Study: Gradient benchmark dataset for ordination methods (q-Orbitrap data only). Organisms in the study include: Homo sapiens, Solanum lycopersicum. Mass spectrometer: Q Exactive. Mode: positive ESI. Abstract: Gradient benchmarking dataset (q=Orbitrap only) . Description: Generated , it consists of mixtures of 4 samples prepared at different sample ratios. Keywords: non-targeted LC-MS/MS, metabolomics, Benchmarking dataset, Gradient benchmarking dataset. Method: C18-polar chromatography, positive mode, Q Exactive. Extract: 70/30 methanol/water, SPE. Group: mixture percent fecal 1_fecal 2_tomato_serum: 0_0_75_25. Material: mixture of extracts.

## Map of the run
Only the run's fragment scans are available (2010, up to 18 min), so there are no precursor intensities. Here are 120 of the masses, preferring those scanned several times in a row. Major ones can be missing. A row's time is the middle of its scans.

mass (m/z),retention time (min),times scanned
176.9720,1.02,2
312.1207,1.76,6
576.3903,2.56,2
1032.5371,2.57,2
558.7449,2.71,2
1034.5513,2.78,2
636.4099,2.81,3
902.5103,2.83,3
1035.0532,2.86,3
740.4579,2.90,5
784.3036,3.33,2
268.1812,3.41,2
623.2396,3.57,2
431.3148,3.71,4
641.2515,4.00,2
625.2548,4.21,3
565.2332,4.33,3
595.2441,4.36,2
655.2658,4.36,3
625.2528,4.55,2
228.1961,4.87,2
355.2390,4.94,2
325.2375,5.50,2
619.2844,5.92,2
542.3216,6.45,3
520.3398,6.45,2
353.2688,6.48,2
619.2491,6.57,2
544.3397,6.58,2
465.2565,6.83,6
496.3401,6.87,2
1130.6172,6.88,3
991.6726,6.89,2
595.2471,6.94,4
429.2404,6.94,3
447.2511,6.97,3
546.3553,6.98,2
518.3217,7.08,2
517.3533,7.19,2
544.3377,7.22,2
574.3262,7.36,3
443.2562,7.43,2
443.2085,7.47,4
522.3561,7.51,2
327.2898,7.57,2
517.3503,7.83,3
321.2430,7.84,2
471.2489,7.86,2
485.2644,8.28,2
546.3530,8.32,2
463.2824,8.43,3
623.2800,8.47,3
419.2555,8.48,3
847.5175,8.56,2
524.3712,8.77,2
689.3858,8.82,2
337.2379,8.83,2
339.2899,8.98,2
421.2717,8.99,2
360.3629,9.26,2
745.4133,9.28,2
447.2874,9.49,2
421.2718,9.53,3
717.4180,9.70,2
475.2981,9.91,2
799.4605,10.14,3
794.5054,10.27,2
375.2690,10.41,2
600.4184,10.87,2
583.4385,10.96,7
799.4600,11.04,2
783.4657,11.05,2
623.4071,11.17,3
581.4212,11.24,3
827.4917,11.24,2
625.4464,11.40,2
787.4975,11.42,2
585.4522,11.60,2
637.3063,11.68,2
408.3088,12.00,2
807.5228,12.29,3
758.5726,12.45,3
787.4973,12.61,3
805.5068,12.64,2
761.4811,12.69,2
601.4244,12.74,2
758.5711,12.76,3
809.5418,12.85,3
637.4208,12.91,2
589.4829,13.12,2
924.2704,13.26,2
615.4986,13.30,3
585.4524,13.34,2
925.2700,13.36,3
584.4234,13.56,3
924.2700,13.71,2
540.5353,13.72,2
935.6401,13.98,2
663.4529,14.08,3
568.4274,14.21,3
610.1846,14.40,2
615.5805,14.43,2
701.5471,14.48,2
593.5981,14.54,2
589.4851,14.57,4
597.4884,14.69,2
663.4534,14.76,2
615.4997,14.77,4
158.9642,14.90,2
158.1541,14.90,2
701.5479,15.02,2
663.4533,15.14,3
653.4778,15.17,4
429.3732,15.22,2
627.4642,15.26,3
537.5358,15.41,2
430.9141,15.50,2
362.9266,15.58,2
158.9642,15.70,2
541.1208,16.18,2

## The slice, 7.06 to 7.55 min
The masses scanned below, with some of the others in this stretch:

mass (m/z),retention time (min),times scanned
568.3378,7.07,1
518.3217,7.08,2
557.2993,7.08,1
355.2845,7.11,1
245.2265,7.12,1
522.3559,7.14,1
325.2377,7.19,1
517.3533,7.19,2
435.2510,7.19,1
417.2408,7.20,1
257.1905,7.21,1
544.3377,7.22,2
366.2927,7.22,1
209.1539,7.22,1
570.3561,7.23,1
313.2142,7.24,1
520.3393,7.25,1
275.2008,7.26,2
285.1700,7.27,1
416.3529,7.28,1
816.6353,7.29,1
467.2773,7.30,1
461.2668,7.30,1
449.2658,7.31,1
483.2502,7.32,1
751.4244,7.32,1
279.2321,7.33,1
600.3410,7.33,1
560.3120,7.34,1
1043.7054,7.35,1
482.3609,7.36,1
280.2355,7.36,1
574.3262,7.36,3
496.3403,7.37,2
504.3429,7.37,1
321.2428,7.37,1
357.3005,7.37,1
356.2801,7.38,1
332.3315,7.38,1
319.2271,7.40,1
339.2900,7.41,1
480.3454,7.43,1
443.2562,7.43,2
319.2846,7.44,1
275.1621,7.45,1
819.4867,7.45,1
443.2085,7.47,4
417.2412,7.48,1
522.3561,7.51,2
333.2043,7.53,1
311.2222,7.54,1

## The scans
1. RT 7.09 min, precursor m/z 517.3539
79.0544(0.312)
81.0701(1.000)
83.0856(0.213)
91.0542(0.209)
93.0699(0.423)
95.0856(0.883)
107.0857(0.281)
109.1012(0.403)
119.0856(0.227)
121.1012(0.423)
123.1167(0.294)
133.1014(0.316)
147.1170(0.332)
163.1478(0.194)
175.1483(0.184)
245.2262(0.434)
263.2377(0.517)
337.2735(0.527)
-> Tentative composition C31H49O6+. This scan alone may not settle the call.
Annotated peaks:
  79.0544: C6H7+
  81.0701: C6H9+
  83.0856: C6H11+
  91.0542: C7H7+
  93.0699: C7H9+
  95.0856: C7H11+
  107.0857: C8H11+
  109.1012: C8H13+
  119.0856: C9H11+
  123.1167: C9H15+
  133.1014: C10H13+
  147.1170: C11H15+
  163.1478: C12H19+
  175.1483: C13H19+
  245.2262: C18H29+
  263.2377: C18H31O+
  337.2735: C21H37O3+ (loss of C10H12O3)

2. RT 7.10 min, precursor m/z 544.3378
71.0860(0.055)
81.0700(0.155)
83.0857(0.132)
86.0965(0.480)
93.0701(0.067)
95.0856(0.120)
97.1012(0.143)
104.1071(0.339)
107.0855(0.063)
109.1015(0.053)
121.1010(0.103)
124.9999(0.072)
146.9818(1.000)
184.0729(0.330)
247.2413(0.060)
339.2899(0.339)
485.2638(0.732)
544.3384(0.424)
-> Tentative: LPC 18:1 (C26H52NO7P, [M+Na]+). Compound class: lysophosphatidylcholine.
Annotated peaks:
  81.0700: C6H9+
  83.0857: C6H11+
  86.0965: C5H12N+
  95.0856: C7H11+
  97.1012: C7H13+
  104.1071: C5H14NO+
  109.1015: C8H13+
  146.9818: C2H5NaO4P+
  339.2899: C21H39O3+
  485.2638: C23H43NaO7P+ (loss of C3H9N)
  544.3384: C26H52NNaO7P+ precursor

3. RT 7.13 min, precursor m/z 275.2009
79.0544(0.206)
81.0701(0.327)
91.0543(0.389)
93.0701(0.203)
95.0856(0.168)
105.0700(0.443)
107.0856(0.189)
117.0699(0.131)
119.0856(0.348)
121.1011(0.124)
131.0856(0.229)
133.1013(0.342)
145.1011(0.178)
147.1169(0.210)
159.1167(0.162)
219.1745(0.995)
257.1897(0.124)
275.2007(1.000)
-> Ion formula C18H27O2+; adduct and structure open.
Annotated peaks:
  79.0544: C6H7+ (loss of C12H20O2)
  81.0701: C6H9+ (loss of C12H18O2)
  91.0543: C7H7+ (loss of C11H20O2)
  93.0701: C7H9+ (loss of C11H18O2)
  95.0856: C7H11+ (loss of C11H16O2)
  105.0700: C8H9+ (loss of C10H18O2)
  107.0856: C8H11+ (loss of C10H16O2)
  117.0699: C9H9+ (loss of C9H18O2)
  119.0856: C9H11+ (loss of C9H16O2)
  131.0856: C10H11+ (loss of C8H16O2)
  133.1013: C10H13+ (loss of C8H14O2)
  145.1011: C11H13+ (loss of C7H14O2)
  147.1169: C11H15+ (loss of C7H12O2)
  159.1167: C12H15+ (loss of C6H12O2)
  219.1745: C15H23O+ (loss of C3H4O)
  257.1897: C18H25O+ (loss of H2O)
  275.2007: C18H27O2+ precursor

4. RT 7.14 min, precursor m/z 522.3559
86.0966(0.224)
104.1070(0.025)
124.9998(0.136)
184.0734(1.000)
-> Appears at about the same time as scan 2, and together they fit one molecule, C26H52NO7P, as [M+Na]+ there and [M+H]+ here. Lipid: LPC 18:1 (C26H52NO7P, [M+H]+).
Annotated peaks:
  86.0966: C5H12N+
  124.9998: C2H6O4P+
  184.0734: C5H15NO4P+

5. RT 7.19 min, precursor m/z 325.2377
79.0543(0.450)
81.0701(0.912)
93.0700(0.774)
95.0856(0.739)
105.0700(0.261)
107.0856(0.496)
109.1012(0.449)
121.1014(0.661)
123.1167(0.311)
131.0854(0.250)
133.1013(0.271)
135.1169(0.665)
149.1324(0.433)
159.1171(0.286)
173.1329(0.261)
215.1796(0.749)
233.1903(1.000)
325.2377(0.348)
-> Probably MG 16:3, C19H32O4, as [M+H]+.
Annotated peaks:
  79.0543: C6H7+
  81.0701: C6H9+
  93.0700: C7H9+
  95.0856: C7H11+
  105.0700: C8H9+
  107.0856: C8H11+
  109.1012: C8H13+
  123.1167: C9H15+
  131.0854: C10H11+
  133.1013: C10H13+ (loss of C9H20O4)
  135.1169: C10H15+ (loss of C9H18O4)
  149.1324: C11H17+ (loss of C8H16O4)
  159.1171: C12H15+
  173.1329: C13H17+
  215.1796: C16H23+
  233.1903: C16H25O+ (loss of C3H8O3)
  325.2377: C19H33O4+ precursor

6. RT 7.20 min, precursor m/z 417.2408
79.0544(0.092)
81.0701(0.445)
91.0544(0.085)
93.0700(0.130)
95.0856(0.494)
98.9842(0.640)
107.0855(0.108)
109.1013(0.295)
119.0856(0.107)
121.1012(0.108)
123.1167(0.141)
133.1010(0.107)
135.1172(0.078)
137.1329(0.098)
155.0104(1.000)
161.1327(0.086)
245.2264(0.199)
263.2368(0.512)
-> Tentative composition C21H38O6P+.
Annotated peaks:
  79.0544: C6H7+
  81.0701: C6H9+
  91.0544: C7H7+
  93.0700: C7H9+
  95.0856: C7H11+
  98.9842: H4O4P+
  107.0855: C8H11+
  109.1013: C8H13+
  119.0856: C9H11+
  123.1167: C9H15+
  133.1010: C10H13+
  135.1172: C10H15+
  137.1329: C10H17+
  155.0104: C3H8O5P+
  161.1327: C12H17+
  245.2264: C18H29+ (loss of C3H9O6P)
  263.2368: C18H31O+ (loss of C3H7O5P)
Chance of each structure for C21H37O6P [M+H]+:
  CPA(18:2(9Z,12Z)/0:0), CCCCCC=CCC=CCCCCCCCC(=O)OCC1COP(=O)(O)O1, p=0.43
  something else, p=0.57

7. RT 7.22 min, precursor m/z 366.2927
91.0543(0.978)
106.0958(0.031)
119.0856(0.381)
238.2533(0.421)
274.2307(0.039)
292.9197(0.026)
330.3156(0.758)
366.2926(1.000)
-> C23H41ClN+; most likely C23H40ClN as [M+H]+. No structure assigned.
Annotated peaks:
  91.0543: C7H7+
  119.0856: C9H11+
  238.2533: C16H32N+ (loss of C7H9Cl)
  330.3156: C23H40N+ (loss of HCl)
  366.2926: C23H41ClN+ precursor

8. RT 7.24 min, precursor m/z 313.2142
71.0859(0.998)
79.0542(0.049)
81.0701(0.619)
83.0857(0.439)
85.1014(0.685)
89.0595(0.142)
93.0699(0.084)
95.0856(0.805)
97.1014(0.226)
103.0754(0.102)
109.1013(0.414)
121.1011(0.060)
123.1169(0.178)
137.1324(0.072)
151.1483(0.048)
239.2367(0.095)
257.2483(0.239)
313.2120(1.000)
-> Tentative composition C16H29N2O4+.
Annotated peaks:
  71.0859: C5H11+
  79.0542: C6H7+
  81.0701: C6H9+
  83.0857: C6H11+
  85.1014: C6H13+
  93.0699: C7H9+
  95.0856: C7H11+
  97.1014: C7H13+
  103.0754: C5H11O2+
  109.1013: C8H13+
  123.1169: C9H15+ (loss of C7H14N2O4)
  137.1324: C10H17+ (loss of C6H12N2O4)
  151.1483: C11H19+ (loss of C5H10N2O4)
  313.2120: C16H29N2O4+ precursor

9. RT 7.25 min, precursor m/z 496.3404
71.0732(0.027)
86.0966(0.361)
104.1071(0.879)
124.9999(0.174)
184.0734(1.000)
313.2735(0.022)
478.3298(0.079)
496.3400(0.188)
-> LPC 16:0, C24H50NO7P, [M+H]+; lysophosphatidylcholine by its class-specific fragments.
Annotated peaks:
  86.0966: C5H12N+
  104.1071: C5H14NO+
  124.9999: C2H6O4P+
  184.0734: C5H15NO4P+
  478.3298: C24H49NO6P+ (loss of H2O)
  496.3400: C24H51NO7P+ precursor

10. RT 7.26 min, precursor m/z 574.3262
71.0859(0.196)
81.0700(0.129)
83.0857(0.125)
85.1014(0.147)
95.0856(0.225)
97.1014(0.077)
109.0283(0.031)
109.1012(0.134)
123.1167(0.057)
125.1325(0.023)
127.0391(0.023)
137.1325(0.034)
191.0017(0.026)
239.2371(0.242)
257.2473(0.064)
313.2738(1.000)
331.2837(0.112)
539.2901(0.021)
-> Tentatively the lipid SQMG 16:0 (C25H48O11S, [M+NH4]+).
Annotated peaks:
  71.0859: C5H11+
  81.0700: C6H9+
  83.0857: C6H11+
  85.1014: C6H13+
  95.0856: C7H11+
  97.1014: C7H13+
  109.1012: C8H13+
  123.1167: C9H15+
  239.2371: C16H31O+
  257.2473: C16H33O2+
  313.2738: C19H37O3+
  331.2837: C19H39O4+

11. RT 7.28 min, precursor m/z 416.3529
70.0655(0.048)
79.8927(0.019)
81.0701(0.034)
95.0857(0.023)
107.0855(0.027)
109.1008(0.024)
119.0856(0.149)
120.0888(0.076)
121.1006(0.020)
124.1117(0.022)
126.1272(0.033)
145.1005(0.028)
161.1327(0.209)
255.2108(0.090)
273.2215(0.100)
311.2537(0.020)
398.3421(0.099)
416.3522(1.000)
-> Level 3: C27H45NO2 | [M+H]+ | Tomatidine or isomer | CC1CCC2(NC1)OC1CC3C4CCC5CC(O)CCC5(C)C4CCC3(C)C1C2C. Belongs to Steroids and steroid derivatives.
Annotated peaks:
  70.0655: C4H8N+
  107.0855: C8H11+
  124.1117: C8H14N+
  126.1272: C8H16N+
  145.1005: C11H13+
  161.1327: C12H17+
  255.2108: C19H27+ (loss of C8H19NO2)
  273.2215: C19H29O+ (loss of C8H17NO)
  398.3421: C27H44NO+ (loss of H2O)
  416.3522: C27H46NO2+ precursor

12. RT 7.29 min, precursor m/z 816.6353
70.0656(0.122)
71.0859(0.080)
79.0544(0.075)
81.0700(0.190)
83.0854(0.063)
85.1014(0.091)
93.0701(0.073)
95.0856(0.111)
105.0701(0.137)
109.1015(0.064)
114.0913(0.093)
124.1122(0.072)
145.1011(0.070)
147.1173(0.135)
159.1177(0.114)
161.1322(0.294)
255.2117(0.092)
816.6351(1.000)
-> Tentative composition C49H86NO8+.
Annotated peaks:
  70.0656: C4H8N+
  71.0859: C5H11+
  79.0544: C6H7+
  81.0700: C6H9+
  83.0854: C6H11+
  85.1014: C6H13+
  93.0701: C7H9+
  95.0856: C7H11+
  105.0701: C8H9+
  109.1015: C8H13+
  114.0913: C6H12NO+
  124.1122: C8H14N+
  145.1011: C11H13+
  147.1173: C11H15+
  159.1177: C12H15+
  161.1322: C12H17+
  255.2117: C19H27+
  816.6351: C49H86NO8+ precursor

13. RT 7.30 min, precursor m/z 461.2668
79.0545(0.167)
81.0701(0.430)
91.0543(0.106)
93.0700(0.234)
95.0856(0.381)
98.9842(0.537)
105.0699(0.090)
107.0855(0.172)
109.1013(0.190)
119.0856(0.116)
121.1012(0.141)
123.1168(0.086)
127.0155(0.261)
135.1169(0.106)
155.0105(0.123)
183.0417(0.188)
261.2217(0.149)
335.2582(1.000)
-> Tentatively CCC=CCC=CCC=CCCCCCCCC(=O)OCC(O)COP(=O)(O)OCC or a related isomer (C23H41O7P, [M+H]+). Likely class: Glycerophospholipids.
Annotated peaks:
  79.0545: C6H7+
  81.0701: C6H9+
  91.0543: C7H7+
  93.0700: C7H9+
  95.0856: C7H11+
  98.9842: H4O4P+
  105.0699: C8H9+
  107.0855: C8H11+
  109.1013: C8H13+
  119.0856: C9H11+
  123.1168: C9H15+
  127.0155: C2H8O4P+
  135.1169: C10H15+
  155.0105: C3H8O5P+
  183.0417: C5H12O5P+
  261.2217: C18H29O+
  335.2582: C21H35O3+ (loss of C2H7O4P)
Chance of each structure for C23H41O7P [M+H]+:
  CCC=CCC=CCC=CCCCCCCCC(=O)OCC(O)COP(=O)(O)OCC, p=0.26
  CCC=CCC=CCC=CCCCCCCCC(=O)OC(CO)COP(=O)(O)OCC (in silico), p=0.04
  something else, p=0.70

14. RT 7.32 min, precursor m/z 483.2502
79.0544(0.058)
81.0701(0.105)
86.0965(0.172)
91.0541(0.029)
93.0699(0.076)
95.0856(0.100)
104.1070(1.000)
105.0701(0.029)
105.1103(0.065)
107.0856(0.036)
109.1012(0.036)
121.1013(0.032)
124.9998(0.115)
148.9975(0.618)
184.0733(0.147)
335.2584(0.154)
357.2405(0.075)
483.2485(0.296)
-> Elutes with scan 13, and the two masses fit one molecule, C23H41O7P, as [M+H]+ there and [M+Na]+ here. Without that clue: Low-mass fragments fit 104.1070 C5H14NO+, 95.0856 C7H11+, 93.0699 C7H9+, 86.0965 C5H12N+, 81.0701 C6H9+, 79.0544 C6H7+.

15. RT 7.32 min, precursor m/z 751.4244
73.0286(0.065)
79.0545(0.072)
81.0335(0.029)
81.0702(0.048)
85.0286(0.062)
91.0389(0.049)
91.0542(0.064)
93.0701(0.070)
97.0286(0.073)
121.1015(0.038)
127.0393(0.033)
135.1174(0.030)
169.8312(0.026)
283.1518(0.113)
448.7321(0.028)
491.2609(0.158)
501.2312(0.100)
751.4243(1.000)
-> Candidate ion formulas, none certain: C38H64NaO13+ 0.61. If right, neutral C38H64O13, [M+Na]+. Under C38H64NaO13+: fragment formulas: 501.2312 C22H38NaO11+, 491.2609 C25H40NaO8+, 283.1518 C13H24NaO5+, 135.1174 C10H15+, 127.0393 C6H7O3+, 97.0286 C5H5O2+, 93.0701 C7H9+, 91.0542 C7H7+, 91.0389 C3H7O3+, 85.0286 C4H5O2+, 81.0702 C6H9+, 81.0335 C5H5O+, 79.0545 C6H7+, 73.0286 C3H5O2+.

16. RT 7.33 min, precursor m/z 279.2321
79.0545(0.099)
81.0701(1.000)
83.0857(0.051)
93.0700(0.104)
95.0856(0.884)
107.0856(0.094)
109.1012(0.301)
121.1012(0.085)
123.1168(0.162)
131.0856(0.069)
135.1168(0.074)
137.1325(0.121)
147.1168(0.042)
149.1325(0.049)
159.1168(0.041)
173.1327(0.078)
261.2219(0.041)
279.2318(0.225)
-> FA 18:3, C18H30O2, [M+H]+ (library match).
Annotated peaks:
  79.0545: C6H7+
  81.0701: C6H9+ (loss of C12H22O2)
  83.0857: C6H11+ (loss of C12H20O2)
  93.0700: C7H9+ (loss of C11H22O2)
  95.0856: C7H11+ (loss of C11H20O2)
  107.0856: C8H11+ (loss of C10H20O2)
  109.1012: C8H13+ (loss of C10H18O2)
  123.1168: C9H15+ (loss of C9H16O2)
  131.0856: C10H11+
  135.1168: C10H15+ (loss of C8H16O2)
  137.1325: C10H17+ (loss of C8H14O2)
  147.1168: C11H15+ (loss of C7H16O2)
  149.1325: C11H17+ (loss of C7H14O2)
  261.2219: C18H29O+ (loss of H2O)
  279.2318: C18H31O2+ precursor

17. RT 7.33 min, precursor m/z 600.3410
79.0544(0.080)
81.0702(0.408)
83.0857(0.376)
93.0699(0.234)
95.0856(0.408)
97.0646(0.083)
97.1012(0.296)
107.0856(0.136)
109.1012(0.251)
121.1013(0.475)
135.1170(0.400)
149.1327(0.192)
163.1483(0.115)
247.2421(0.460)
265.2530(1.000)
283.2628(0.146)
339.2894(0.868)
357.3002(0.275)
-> Tentatively the lipid SQMG 18:1 (C27H50O11S, [M+NH4]+).
Annotated peaks:
  79.0544: C6H7+
  81.0702: C6H9+
  83.0857: C6H11+
  93.0699: C7H9+
  95.0856: C7H11+
  97.0646: C6H9O+
  97.1012: C7H13+
  107.0856: C8H11+
  109.1012: C8H13+
  135.1170: C10H15+
  149.1327: C11H17+
  163.1483: C12H19+
  247.2421: C18H31+
  265.2530: C18H33O+
  283.2628: C18H35O2+
  339.2894: C21H39O3+
  357.3002: C21H41O4+

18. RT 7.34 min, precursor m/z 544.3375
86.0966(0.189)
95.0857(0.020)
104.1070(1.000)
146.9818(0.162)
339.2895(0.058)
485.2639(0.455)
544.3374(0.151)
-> Appears at about the same time as scan 4, and together they fit one molecule, C26H52NO7P, as [M+H]+ there and [M+Na]+ here. [M+Na]+ of LPC 18:1, C26H52NO7P; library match, given at the level the spectrum supports. Compound class: lysophosphatidylcholine.
Annotated peaks:
  86.0966: C5H12N+
  95.0857: C7H11+
  104.1070: C5H14NO+
  146.9818: C2H5NaO4P+
  339.2895: C21H39O3+
  485.2639: C23H43NaO7P+ (loss of C3H9N)
  544.3374: C26H52NNaO7P+ precursor

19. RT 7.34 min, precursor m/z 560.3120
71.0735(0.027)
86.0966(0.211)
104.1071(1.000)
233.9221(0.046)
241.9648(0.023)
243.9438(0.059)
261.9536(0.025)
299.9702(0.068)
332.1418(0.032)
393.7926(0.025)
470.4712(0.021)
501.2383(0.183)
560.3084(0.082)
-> Probably LPC 18:1, C26H52NO7P, as [M+K]+.
Annotated peaks:
  86.0966: C5H12N+
  104.1071: C5H14NO+
  501.2383: C23H43KO7P+ (loss of C3H9N)
  560.3084: C26H52KNO7P+ precursor

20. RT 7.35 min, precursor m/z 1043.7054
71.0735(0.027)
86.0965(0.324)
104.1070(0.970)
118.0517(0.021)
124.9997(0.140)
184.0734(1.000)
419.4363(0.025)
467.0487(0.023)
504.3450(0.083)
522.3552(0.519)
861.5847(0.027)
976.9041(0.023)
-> Appears at about the same time as scan 19, and together they fit one molecule, C26H52NO7P, as [M+K]+ there and [2M+H]+ here. The ion is then C52H105N2O14P2+.
Annotated peaks:
  86.0965: C5H12N+
  104.1070: C5H14NO+
  124.9997: C2H6O4P+
  184.0734: C5H15NO4P+
  504.3450: C26H51NO6P+

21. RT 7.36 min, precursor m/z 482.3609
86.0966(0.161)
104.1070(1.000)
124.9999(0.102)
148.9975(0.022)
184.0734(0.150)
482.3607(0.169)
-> Probably LPC O-16:0, C24H52NO6P, as [M+H]+.
Annotated peaks:
  86.0966: C5H12N+
  104.1070: C5H14NO+
  124.9999: C2H6O4P+
  184.0734: C5H15NO4P+
  482.3607: C24H53NO6P+ precursor

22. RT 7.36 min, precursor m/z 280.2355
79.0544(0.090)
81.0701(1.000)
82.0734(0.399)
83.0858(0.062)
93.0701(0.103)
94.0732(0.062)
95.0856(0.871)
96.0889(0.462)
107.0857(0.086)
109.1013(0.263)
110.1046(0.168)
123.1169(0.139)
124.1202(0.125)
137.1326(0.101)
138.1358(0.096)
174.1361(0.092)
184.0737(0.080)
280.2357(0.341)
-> Probably FA 18:3, C18H30O2, as [M+H]+. The selected precursor is its M+1 isotope peak.

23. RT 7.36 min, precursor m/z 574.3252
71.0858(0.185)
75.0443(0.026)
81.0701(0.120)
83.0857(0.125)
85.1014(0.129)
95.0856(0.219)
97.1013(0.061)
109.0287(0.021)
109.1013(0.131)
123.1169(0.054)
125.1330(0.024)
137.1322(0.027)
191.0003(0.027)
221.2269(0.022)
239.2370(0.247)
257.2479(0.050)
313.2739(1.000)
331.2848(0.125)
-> Tentatively the lipid SQMG 16:0 (C25H48O11S, [M+NH4]+).
Annotated peaks:
  71.0858: C5H11+
  81.0701: C6H9+
  83.0857: C6H11+
  85.1014: C6H13+
  95.0856: C7H11+
  97.1013: C7H13+
  109.1013: C8H13+
  123.1169: C9H15+
  239.2370: C16H31O+
  257.2479: C16H33O2+
  313.2739: C19H37O3+
  331.2848: C19H39O4+

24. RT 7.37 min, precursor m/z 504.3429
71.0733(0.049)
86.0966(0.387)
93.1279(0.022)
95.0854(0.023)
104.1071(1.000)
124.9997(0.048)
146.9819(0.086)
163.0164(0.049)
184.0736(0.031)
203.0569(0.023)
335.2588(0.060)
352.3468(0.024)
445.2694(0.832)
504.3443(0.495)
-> Appears at about the same time as scan 21, and the two masses fit one molecule, C24H52NO6P, as [M+H]+ there and [M+Na]+ here. Probably LPC O-16:0, C24H52NO6P, as [M+Na]+.
Annotated peaks:
  86.0966: C5H12N+
  104.1071: C5H14NO+
  146.9819: C2H5NaO4P+
  335.2588: C21H35O3+
  445.2694: C21H43NaO6P+ (loss of C3H9N)
  504.3443: C24H52NNaO6P+ precursor

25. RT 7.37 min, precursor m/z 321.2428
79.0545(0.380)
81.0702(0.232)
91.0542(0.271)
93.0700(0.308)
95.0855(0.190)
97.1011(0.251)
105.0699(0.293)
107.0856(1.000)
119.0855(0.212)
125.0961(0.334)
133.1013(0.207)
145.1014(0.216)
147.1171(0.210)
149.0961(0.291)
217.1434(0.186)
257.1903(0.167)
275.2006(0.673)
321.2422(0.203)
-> Tentatively the lipid FA 18:4;O ethyl ester (C20H32O3, [M+H]+).
Annotated peaks:
  79.0545: C6H7+
  81.0702: C6H9+
  91.0542: C7H7+
  93.0700: C7H9+
  95.0855: C7H11+
  97.1011: C7H13+
  105.0699: C8H9+
  107.0856: C8H11+
  119.0855: C9H11+
  125.0961: C8H13O+ (loss of C12H20O2)
  133.1013: C10H13+ (loss of C10H20O3)
  145.1014: C11H13+ (loss of C9H20O3)
  147.1171: C11H15+ (loss of C9H18O3)
  149.0961: C10H13O+ (loss of C10H20O2)
  257.1903: C18H25O+
  275.2006: C18H27O2+ (loss of C2H6O)
  321.2422: C20H33O3+ precursor

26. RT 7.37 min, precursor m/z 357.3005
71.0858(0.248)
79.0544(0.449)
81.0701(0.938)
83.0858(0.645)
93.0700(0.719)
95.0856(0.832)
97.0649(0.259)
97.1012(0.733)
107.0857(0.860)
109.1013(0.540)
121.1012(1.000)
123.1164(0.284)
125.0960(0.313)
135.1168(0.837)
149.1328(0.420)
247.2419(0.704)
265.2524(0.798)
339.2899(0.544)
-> C21H40O4, seen as [M+H]+: MG 18:1. (monoacylglycerol).
Annotated peaks:
  79.0544: C6H7+
  81.0701: C6H9+
  83.0858: C6H11+
  93.0700: C7H9+
  95.0856: C7H11+
  97.0649: C6H9O+
  97.1012: C7H13+
  107.0857: C8H11+
  109.1013: C8H13+
  123.1164: C9H15+
  125.0960: C8H13O+
  135.1168: C10H15+
  149.1328: C11H17+
  247.2419: C18H31+
  265.2524: C18H33O+ (loss of C3H8O3)
  339.2899: C21H39O3+ (loss of H2O)

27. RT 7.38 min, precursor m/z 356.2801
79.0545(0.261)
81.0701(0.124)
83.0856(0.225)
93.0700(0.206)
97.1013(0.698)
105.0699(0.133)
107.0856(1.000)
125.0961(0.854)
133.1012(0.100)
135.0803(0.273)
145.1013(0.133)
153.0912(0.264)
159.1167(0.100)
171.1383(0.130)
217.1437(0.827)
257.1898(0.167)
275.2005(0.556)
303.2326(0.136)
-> Ion formula C20H38NO4+; adduct and structure open.
Annotated peaks:
  79.0545: C6H7+
  81.0701: C6H9+
  83.0856: C6H11+
  93.0700: C7H9+
  97.1013: C7H13+
  105.0699: C8H9+
  107.0856: C8H11+
  125.0961: C8H13O+
  133.1012: C10H13+
  135.0803: C9H11O+
  145.1013: C11H13+
  153.0912: C9H13O2+
  159.1167: C12H15+
  171.1383: C10H19O2+ (loss of C10H19NO2)
  217.1437: C11H21O4+ (loss of C9H17N)
  257.1898: C18H25O+
  275.2005: C18H27O2+
  303.2326: C20H31O2+ (loss of 2 H2O + NH3)

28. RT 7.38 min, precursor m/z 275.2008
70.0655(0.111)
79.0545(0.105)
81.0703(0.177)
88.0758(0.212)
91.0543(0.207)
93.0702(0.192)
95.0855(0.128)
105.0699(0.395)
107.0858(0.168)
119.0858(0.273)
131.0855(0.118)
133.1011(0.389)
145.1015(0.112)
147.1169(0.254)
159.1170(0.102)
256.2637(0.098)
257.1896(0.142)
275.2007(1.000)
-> Neutral losses: H2O to 257.1896. Low-mass fragments fit 159.1170 C12H15+, 147.1169 C11H15+, 145.1015 C11H13+, 133.1011 C10H13+, 131.0855 C10H11+, 119.0858 C9H11+, 107.0858 C8H11+, 105.0699 C8H9+, 95.0855 C7H11+, 93.0702 C7H9+, 91.0543 C7H7+, 81.0703 C6H9+, 79.0545 C6H7+, 70.0655 C4H8N+.

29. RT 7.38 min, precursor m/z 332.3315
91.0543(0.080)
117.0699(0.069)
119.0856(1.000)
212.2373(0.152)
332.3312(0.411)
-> Tentatively dodecyl-[(4-ethylphenyl)methyl]-dimethylazanium, CCCCCCCCCCCC[N+](C)(C)Cc1ccc(CC)cc1 or a related isomer (C23H42N, [M]+).
Annotated peaks:
  91.0543: C7H7+
  117.0699: C9H9+
  119.0856: C9H11+
  212.2373: C14H30N+ (loss of C9H12)
  332.3312: C23H42N+ precursor
Chance of each structure for C23H42N [M]+:
  dodecyl-[(4-ethylphenyl)methyl]-dimethylazanium, CCCCCCCCCCCC[N+](C)(C)Cc1ccc(CC)cc1, p=0.48
  something else, p=0.52

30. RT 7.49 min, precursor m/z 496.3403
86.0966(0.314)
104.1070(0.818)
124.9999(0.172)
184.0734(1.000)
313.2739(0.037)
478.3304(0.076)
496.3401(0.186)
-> Lipid: LPC 16:0 (C24H50NO7P, [M+H]+).
Annotated peaks:
  86.0966: C5H12N+
  104.1070: C5H14NO+
  124.9999: C2H6O4P+
  184.0734: C5H15NO4P+
  478.3304: C24H49NO6P+ (loss of H2O)
  496.3401: C24H51NO7P+ precursor

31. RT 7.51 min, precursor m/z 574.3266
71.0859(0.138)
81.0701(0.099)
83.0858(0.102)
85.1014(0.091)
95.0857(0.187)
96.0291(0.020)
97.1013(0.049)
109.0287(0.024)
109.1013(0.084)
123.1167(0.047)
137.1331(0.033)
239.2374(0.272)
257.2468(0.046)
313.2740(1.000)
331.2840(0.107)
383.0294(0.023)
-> Tentatively the lipid SQMG 16:0 (C25H48O11S, [M+NH4]+).
Annotated peaks:
  71.0859: C5H11+
  81.0701: C6H9+
  83.0858: C6H11+
  85.1014: C6H13+
  95.0857: C7H11+
  97.1013: C7H13+
  109.1013: C8H13+
  123.1167: C9H15+
  239.2374: C16H31O+
  257.2468: C16H33O2+
  313.2740: C19H37O3+
  331.2840: C19H39O4+

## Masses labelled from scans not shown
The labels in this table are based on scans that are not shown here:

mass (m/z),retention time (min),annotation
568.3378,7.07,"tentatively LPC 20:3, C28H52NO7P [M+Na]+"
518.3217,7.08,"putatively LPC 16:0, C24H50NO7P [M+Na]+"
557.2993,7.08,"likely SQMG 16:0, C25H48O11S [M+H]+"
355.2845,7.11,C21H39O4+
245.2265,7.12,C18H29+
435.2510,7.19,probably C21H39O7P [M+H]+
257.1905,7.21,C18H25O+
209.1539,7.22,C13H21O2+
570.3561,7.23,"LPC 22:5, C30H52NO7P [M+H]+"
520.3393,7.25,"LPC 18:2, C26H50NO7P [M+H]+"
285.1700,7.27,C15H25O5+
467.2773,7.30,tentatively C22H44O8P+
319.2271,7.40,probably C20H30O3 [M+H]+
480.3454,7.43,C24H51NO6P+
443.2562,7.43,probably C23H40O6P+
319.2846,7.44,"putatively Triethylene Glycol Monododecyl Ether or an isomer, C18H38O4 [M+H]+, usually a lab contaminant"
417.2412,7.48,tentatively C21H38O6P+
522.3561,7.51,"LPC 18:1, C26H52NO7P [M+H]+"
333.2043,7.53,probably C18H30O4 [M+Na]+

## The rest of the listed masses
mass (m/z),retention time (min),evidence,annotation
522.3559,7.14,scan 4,"LPC 18:1, C26H52NO7P [M+H]+"
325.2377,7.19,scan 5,"likely MG 16:3, C19H32O4 [M+H]+"
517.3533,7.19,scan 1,tentatively C31H49O6+
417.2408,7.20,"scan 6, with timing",probably [M+H-H2O]+ of the molecule that gives 435.2510 (C21H39O7P)
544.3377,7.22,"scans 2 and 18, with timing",probably [M+Na]+ of the molecule that gives 522.3559 (LPC 18:1)
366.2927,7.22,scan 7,probably C23H40ClN [M+H]+
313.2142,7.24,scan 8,tentatively C16H29N2O4+
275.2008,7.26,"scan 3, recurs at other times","C18H27O2+ (perhaps background, or a peak's tail)"
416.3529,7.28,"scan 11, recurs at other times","tentatively Tomatidine or an isomer, C27H45NO2 [M+H]+ (perhaps background, or a peak's tail)"
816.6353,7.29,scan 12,tentatively C49H86NO8+
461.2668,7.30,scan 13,"tentatively CCC=CCC=CCC=CCCCCCCCC(=O)OCC(O)COP(=O)(O)OCC or an isomer, C23H41O7P [M+H]+"
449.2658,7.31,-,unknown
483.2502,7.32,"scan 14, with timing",probably [M+Na]+ of the molecule that gives 461.2668 (tentatively CCC=CCC=CCC=CCCCCCCCC(=O)OCC(O)COP(=O)(O)OCC or an isomer)
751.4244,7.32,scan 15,unknown
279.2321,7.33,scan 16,"putatively FA 18:3, C18H30O2 [M+H]+"
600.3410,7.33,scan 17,"tentatively SQMG 18:1, C27H50O11S [M+NH4]+"
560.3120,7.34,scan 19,"likely LPC 18:1, C26H52NO7P [M+K]+"
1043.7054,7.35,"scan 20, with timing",probably [2M+H]+ of the molecule that gives 560.3120 (likely LPC 18:1)
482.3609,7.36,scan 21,"likely LPC O-16:0, C24H52NO6P [M+H]+"
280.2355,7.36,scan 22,perhaps an isotope peak of C18H31O2+
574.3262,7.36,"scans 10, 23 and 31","tentatively SQMG 16:0, C25H48O11S [M+NH4]+"
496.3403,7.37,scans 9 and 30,"LPC 16:0, C24H50NO7P [M+H]+"
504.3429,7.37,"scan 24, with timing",probably [M+Na]+ of the molecule that gives 482.3609 (likely LPC O-16:0)
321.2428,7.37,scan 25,"tentatively FA 18:4;O ethyl ester, C20H32O3 [M+H]+"
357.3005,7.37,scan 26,"putatively MG 18:1, C21H40O4 [M+H]+"
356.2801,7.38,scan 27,C20H38NO4+
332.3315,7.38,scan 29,"tentatively dodecyl-[(4-ethylphenyl)methyl]-dimethylazanium or an isomer, C23H42N [M]+, usually a lab contaminant"
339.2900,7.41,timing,probably [M+H-H2O]+ of the molecule that gives 357.3005 (putatively MG 18:1)
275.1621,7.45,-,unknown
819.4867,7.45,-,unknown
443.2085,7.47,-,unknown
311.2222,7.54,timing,probably [M+H]+ of the molecule that gives 333.2043 (C18H30O4)

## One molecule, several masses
- At 7.14 min, 2 masses probably come from one molecule, LPC 18:1 (C26H52NO7P): 522.3559 [M+H]+ and 544.3377 [M+Na]+.
- At 7.19 min, 2 masses probably come from one molecule, C21H39O7P: 435.2510 [M+H]+ and 417.2408 [M+H-H2O]+.
- At 7.30 min, 2 masses probably come from one molecule, tentatively CCC=CCC=CCC=CCCCCCCCC(=O)OCC(O)COP(=O)(O)OCC or an isomer (C23H41O7P): 461.2668 [M+H]+ and 483.2502 [M+Na]+.
- At 7.34 min, 2 masses probably come from one molecule, likely LPC 18:1 (C26H52NO7P): 560.3120 [M+K]+ and 1043.7054 [2M+H]+.
- At 7.36 min, 2 masses probably come from one molecule, likely LPC O-16:0 (C24H52NO6P): 482.3609 [M+H]+ and 504.3429 [M+Na]+.
- At 7.37 min, 2 masses probably come from one molecule, putatively MG 18:1 (C21H40O4): 357.3005 [M+H]+ and 339.2900 [M+H-H2O]+.
- At 7.53 min, 2 masses probably come from one molecule, C18H30O4: 333.2043 [M+Na]+ and 311.2222 [M+H]+.